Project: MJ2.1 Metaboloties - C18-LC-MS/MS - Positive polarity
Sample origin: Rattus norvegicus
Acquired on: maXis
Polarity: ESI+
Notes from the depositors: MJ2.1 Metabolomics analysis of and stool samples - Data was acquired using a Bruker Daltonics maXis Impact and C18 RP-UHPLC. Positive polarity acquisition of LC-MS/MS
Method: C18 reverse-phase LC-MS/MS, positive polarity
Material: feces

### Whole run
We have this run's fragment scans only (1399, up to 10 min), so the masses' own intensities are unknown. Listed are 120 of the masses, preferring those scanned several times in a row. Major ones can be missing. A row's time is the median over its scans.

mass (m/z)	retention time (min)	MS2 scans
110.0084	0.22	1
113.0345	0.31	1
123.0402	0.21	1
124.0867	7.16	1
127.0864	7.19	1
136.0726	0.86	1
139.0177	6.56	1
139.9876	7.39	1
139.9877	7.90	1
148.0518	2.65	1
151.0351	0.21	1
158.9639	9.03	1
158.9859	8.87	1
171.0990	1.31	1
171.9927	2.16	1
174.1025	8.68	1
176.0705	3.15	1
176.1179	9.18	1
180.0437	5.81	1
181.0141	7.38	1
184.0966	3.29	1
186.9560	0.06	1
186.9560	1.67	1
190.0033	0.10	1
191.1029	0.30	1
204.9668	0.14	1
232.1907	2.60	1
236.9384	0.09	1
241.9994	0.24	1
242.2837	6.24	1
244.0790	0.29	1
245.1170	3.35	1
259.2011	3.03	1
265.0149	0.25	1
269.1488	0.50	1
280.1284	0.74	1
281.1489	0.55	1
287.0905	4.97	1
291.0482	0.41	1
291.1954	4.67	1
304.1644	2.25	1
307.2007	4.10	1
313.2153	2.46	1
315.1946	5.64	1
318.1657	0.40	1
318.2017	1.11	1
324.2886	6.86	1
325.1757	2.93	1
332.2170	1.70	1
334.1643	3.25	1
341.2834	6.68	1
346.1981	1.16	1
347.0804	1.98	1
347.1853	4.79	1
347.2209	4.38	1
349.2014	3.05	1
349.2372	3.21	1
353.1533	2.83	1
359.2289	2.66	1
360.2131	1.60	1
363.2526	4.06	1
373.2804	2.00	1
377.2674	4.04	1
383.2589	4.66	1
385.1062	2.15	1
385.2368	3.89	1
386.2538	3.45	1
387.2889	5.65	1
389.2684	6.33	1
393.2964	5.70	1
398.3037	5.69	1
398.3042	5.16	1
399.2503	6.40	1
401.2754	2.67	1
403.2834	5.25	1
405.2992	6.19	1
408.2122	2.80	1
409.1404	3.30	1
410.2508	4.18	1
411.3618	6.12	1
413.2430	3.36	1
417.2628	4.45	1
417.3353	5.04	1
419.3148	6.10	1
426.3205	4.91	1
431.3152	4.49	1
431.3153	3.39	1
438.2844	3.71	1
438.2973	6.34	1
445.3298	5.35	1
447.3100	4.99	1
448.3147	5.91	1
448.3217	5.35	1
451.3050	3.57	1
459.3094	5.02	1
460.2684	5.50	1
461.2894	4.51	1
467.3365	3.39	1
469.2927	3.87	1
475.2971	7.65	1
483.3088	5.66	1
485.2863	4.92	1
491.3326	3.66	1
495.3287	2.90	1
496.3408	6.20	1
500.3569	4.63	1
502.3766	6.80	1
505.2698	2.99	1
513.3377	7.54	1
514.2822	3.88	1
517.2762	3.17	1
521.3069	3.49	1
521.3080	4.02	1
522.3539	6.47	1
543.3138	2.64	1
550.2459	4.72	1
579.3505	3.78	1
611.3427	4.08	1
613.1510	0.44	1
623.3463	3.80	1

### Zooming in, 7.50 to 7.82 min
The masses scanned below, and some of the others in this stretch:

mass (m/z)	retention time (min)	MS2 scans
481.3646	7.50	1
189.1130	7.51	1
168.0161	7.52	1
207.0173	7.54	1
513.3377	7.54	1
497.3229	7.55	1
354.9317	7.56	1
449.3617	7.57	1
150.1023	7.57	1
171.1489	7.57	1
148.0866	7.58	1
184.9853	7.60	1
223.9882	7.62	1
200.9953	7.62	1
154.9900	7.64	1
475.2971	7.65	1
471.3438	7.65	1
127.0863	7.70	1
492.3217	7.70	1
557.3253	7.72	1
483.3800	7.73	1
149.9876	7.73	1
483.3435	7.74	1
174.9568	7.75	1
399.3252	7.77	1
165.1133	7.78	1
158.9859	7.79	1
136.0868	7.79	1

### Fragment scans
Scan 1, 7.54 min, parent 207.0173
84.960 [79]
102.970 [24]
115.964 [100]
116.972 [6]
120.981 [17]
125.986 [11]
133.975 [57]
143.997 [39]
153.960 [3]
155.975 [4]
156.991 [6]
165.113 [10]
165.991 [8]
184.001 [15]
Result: Reads as inorganic or metal-containing ion. A better scan would help confirm this.

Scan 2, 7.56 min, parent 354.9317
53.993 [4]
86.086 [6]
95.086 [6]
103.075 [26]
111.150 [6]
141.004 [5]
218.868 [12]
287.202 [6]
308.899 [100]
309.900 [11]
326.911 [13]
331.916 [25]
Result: Reads as inorganic or metal-containing ion.

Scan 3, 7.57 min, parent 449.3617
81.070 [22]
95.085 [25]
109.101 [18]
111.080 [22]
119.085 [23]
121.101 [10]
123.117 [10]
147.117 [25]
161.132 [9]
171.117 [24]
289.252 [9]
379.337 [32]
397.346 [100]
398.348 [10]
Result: Best ion formula, uncertain: C28H49O4+.
Fragment ions: 81.070: C6H9+ | 95.085: C7H11+ | 109.101: C8H13+ | 111.080: C7H11O+ | 119.085: C9H11+ | 121.101: C9H13+ | 123.117: C9H15+ | 147.117: C11H15+ | 161.132: C12H17+ | 171.117: C13H15+ | 289.252: C20H33O+ (loss of C8H16O3)

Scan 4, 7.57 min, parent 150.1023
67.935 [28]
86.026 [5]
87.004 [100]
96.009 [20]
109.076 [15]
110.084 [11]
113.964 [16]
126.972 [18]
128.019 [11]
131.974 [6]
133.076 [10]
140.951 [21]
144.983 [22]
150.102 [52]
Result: Best ion formula, uncertain: C8H12N3+. The call may need more than this one scan. Some main peaks are unassigned, so the spectrum may be mixed.

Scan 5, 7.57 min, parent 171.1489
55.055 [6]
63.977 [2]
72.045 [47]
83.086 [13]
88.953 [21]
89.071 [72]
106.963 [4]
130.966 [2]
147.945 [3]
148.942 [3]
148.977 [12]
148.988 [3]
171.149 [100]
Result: Tentatively 3-Cyclohexyl-1,1-dimethylurea, CN(C)C(=O)NC1CCCCC1 (C9H18N2O, [M+H]+).
Ranked candidates for C9H18N2O [M+H]+: 3-Cyclohexyl-1,1-dimethylurea, CN(C)C(=O)NC1CCCCC1, p=55% | other, p=45%
Fragment ions: 55.055: C4H7+ (loss of C5H12N2O) | 72.045: C3H6NO+ (loss of C6H13N) | 83.086: C6H11+ (loss of C3H8N2O) | 89.071: C3H9N2O+ (loss of C6H10) | 171.149: C9H19N2O+ (precursor)

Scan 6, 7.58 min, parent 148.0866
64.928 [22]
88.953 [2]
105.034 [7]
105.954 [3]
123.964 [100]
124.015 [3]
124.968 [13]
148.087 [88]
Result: Best ion formula, uncertain: C8H10N3+. This ion alone may not settle the call. Some main peaks are unassigned, so the spectrum may be mixed.

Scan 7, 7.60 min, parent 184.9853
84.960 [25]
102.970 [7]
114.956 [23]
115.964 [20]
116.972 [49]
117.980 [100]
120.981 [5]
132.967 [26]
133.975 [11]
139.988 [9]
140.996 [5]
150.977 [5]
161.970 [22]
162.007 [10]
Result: Reads as inorganic or metal-containing ion.

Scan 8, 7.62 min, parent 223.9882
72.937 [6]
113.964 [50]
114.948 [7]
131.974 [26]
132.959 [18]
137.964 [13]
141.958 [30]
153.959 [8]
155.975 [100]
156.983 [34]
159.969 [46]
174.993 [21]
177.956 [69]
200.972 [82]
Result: Reads as inorganic or metal-containing ion.

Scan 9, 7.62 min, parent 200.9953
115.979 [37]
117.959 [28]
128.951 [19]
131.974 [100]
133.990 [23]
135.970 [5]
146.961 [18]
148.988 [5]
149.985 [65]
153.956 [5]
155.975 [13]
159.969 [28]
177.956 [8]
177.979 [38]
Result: Reads as inorganic or metal-containing ion.

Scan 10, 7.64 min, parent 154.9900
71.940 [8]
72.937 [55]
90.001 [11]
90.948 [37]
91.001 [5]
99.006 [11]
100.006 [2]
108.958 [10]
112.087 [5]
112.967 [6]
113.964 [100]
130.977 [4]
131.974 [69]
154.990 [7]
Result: Reads as inorganic or metal-containing ion.

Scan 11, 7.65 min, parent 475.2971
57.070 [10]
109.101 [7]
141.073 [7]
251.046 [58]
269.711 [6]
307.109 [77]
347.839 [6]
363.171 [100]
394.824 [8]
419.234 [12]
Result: Tentatively bis(2,4-ditert-butylphenyl) hydrogen phosphate, CC(C)(C)c1ccc(OP(=O)(O)Oc2ccc(C(C)(C)C)cc2C(C)(C)C)c(C(C)(C)C)c1 (C28H43O4P, [M+H]+). Likely class: Organic phosphoric acids and derivatives.
Ranked candidates for C28H43O4P [M+H]+: bis(2,4-ditert-butylphenyl) hydrogen phosphate, CC(C)(C)c1ccc(OP(=O)(O)Oc2ccc(C(C)(C)C)cc2C(C)(C)C)c(C(C)(C)C)c1, p=58% | other, p=42%
Fragment ions: 57.070: C4H9+ | 109.101: C8H13+ | 251.046: C12H12O4P+ | 307.109: C16H20O4P+ (loss of C12H24) | 363.171: C20H28O4P+ (loss of C8H16) | 419.234: C24H36O4P+ (loss of C4H8)

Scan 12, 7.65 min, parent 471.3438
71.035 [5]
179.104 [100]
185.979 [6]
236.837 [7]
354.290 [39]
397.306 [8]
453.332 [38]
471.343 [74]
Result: Best ion formula, uncertain: C28H48NaO4+. This ion alone may not settle the call.
Fragment ions: 179.104: C9H16NaO2+ | 354.290: C23H39NaO+• | 397.306: C25H42NaO2+ (loss of C3H6O2) | 453.332: C28H46NaO3+ (loss of H2O) | 471.343: C28H48NaO4+ (precursor)

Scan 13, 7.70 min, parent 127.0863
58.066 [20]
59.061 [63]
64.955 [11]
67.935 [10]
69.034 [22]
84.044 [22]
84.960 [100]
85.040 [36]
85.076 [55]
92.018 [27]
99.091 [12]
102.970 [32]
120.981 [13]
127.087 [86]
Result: Ion C6H11N2O+, likely [M+H]+ of C6H10N2O; structure open.
Ranked candidates for C6H10N2O [M+H]+: 2,4-dimethyl-4,5-dihydro-1H-pyrimidin-6-one, CC1=NC(C)CC(=O)N1, p=40% | 1,4-dimethyl-4,5-dihydropyrimidin-6-one, CC1CC(=O)N(C)C=N1, p=5% | other, p=55%
Fragment ions: 58.066: C3H8N+ (loss of C3H3NO) | 59.061: C2H7N2+ (loss of C4H4O) | 69.034: C4H5O+ (loss of C2H6N2) | 84.044: C4H6NO+ (loss of C2H5N) | 85.040: C3H5N2O+ (loss of C3H6) | 85.076: C4H9N2+ (loss of C2H2O) | 99.091: C5H11N2+ (loss of CO) | 127.087: C6H11N2O+ (precursor)

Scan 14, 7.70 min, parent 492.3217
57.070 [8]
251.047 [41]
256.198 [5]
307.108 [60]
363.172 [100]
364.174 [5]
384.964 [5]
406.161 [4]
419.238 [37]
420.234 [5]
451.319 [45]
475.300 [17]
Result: Comes out with scan 11, and together they fit one molecule, C28H43O4P, as [M+H]+ there and [M+NH4]+ here. That would make the ion C28H47NO4P+.
Fragment ions: 57.070: C4H9+ | 251.047: C12H12O4P+ | 307.108: C16H20O4P+ (loss of C12H27N) | 363.172: C20H28O4P+ (loss of C8H19N) | 451.319: C26H46NO3P+•

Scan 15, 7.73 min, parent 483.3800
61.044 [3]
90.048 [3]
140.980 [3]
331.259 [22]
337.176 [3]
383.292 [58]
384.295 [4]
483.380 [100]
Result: Best ion formula, uncertain: C30H52NaO3+. A better scan would help confirm this.
Ranked candidates for C30H52O3 [M+Na]+: Protopanaxadiol, CC(C)=CCCC(C)(O)C1CCC2(C)C1C(O)CC1C3(C)CCC(O)C(C)(C)C3CCC12C, p=34% | Panaxadiol, CC1(C)CCCC(C)(C2CCC3(C)C2C(O)CC2C4(C)CCC(O)C(C)(C)C4CCC23C)O1, p=3% | other, p=63%
Fragment ions: 331.259: C20H36NaO2+ (loss of C10H16O) | 383.292: C24H40NaO2+ (loss of C6H12O) | 483.380: C30H52NaO3+ (precursor)

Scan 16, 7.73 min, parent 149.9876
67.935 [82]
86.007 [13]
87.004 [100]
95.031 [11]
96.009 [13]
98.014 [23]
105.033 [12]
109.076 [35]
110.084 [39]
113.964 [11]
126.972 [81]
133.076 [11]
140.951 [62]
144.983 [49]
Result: No confident formula. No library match.

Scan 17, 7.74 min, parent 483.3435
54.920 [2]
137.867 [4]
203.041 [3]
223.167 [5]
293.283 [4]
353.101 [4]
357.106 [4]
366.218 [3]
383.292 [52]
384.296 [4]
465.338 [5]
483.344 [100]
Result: Best ion formula, uncertain: C29H48NaO4+. A better scan would help confirm this.
Fragment ions: 223.167: C12H24NaO2+ | 483.344: C29H48NaO4+ (precursor)

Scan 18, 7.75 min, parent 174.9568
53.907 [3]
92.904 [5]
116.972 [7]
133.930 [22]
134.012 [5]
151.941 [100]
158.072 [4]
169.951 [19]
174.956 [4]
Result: Reads as inorganic or metal-containing ion.

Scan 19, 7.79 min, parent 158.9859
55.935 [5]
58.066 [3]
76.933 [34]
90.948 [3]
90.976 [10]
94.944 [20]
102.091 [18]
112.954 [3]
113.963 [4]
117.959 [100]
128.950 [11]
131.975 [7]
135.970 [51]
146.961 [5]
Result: Reads as inorganic or metal-containing ion.

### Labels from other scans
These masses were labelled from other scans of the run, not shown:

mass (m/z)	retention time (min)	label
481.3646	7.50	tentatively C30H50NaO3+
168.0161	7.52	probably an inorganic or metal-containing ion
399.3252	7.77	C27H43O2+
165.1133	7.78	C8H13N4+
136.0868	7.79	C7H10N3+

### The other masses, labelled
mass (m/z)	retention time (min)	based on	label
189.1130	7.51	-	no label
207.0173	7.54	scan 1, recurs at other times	probably an inorganic or metal-containing ion (perhaps background, or a peak's tail)
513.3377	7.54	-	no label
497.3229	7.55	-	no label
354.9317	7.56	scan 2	probably an inorganic or metal-containing ion
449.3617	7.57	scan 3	tentatively C28H49O4+
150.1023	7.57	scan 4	tentatively C8H12N3+ (the spectrum may be mixed)
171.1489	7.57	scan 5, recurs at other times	tentatively 3-Cyclohexyl-1,1-dimethylurea, C9H18N2O [M+H]+ (perhaps background, or a peak's tail)
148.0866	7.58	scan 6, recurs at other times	tentatively C8H10N3+ (the spectrum may be mixed) (perhaps background, or a peak's tail)
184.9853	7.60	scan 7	probably an inorganic or metal-containing ion
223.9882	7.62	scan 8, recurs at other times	probably an inorganic or metal-containing ion (perhaps background, or a peak's tail)
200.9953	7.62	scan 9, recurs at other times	probably an inorganic or metal-containing ion (perhaps background, or a peak's tail)
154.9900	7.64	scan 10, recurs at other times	probably an inorganic or metal-containing ion (perhaps background, or a peak's tail)
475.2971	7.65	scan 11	tentatively bis(2,4-ditert-butylphenyl) hydrogen phosphate, C28H43O4P [M+H]+, usually a lab contaminant
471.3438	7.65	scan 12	tentatively C28H48NaO4+
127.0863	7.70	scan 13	probably C6H10N2O [M+H]+
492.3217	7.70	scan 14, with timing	probably [M+NH4]+ of the molecule that gives 475.2971 (C28H43O4P), usually a lab contaminant
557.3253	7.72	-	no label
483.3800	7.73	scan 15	tentatively C30H52NaO3+
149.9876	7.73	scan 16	no label
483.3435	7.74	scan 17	tentatively C29H48NaO4+
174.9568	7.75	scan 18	probably an inorganic or metal-containing ion
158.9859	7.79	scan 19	probably an inorganic or metal-containing ion

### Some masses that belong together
- At 7.65 min, 2 masses probably come from one molecule, tentatively bis(2,4-ditert-butylphenyl) hydrogen phosphate (C28H43O4P), usually a lab contaminant: 475.2971 [M+H]+ and 492.3217 [M+NH4]+.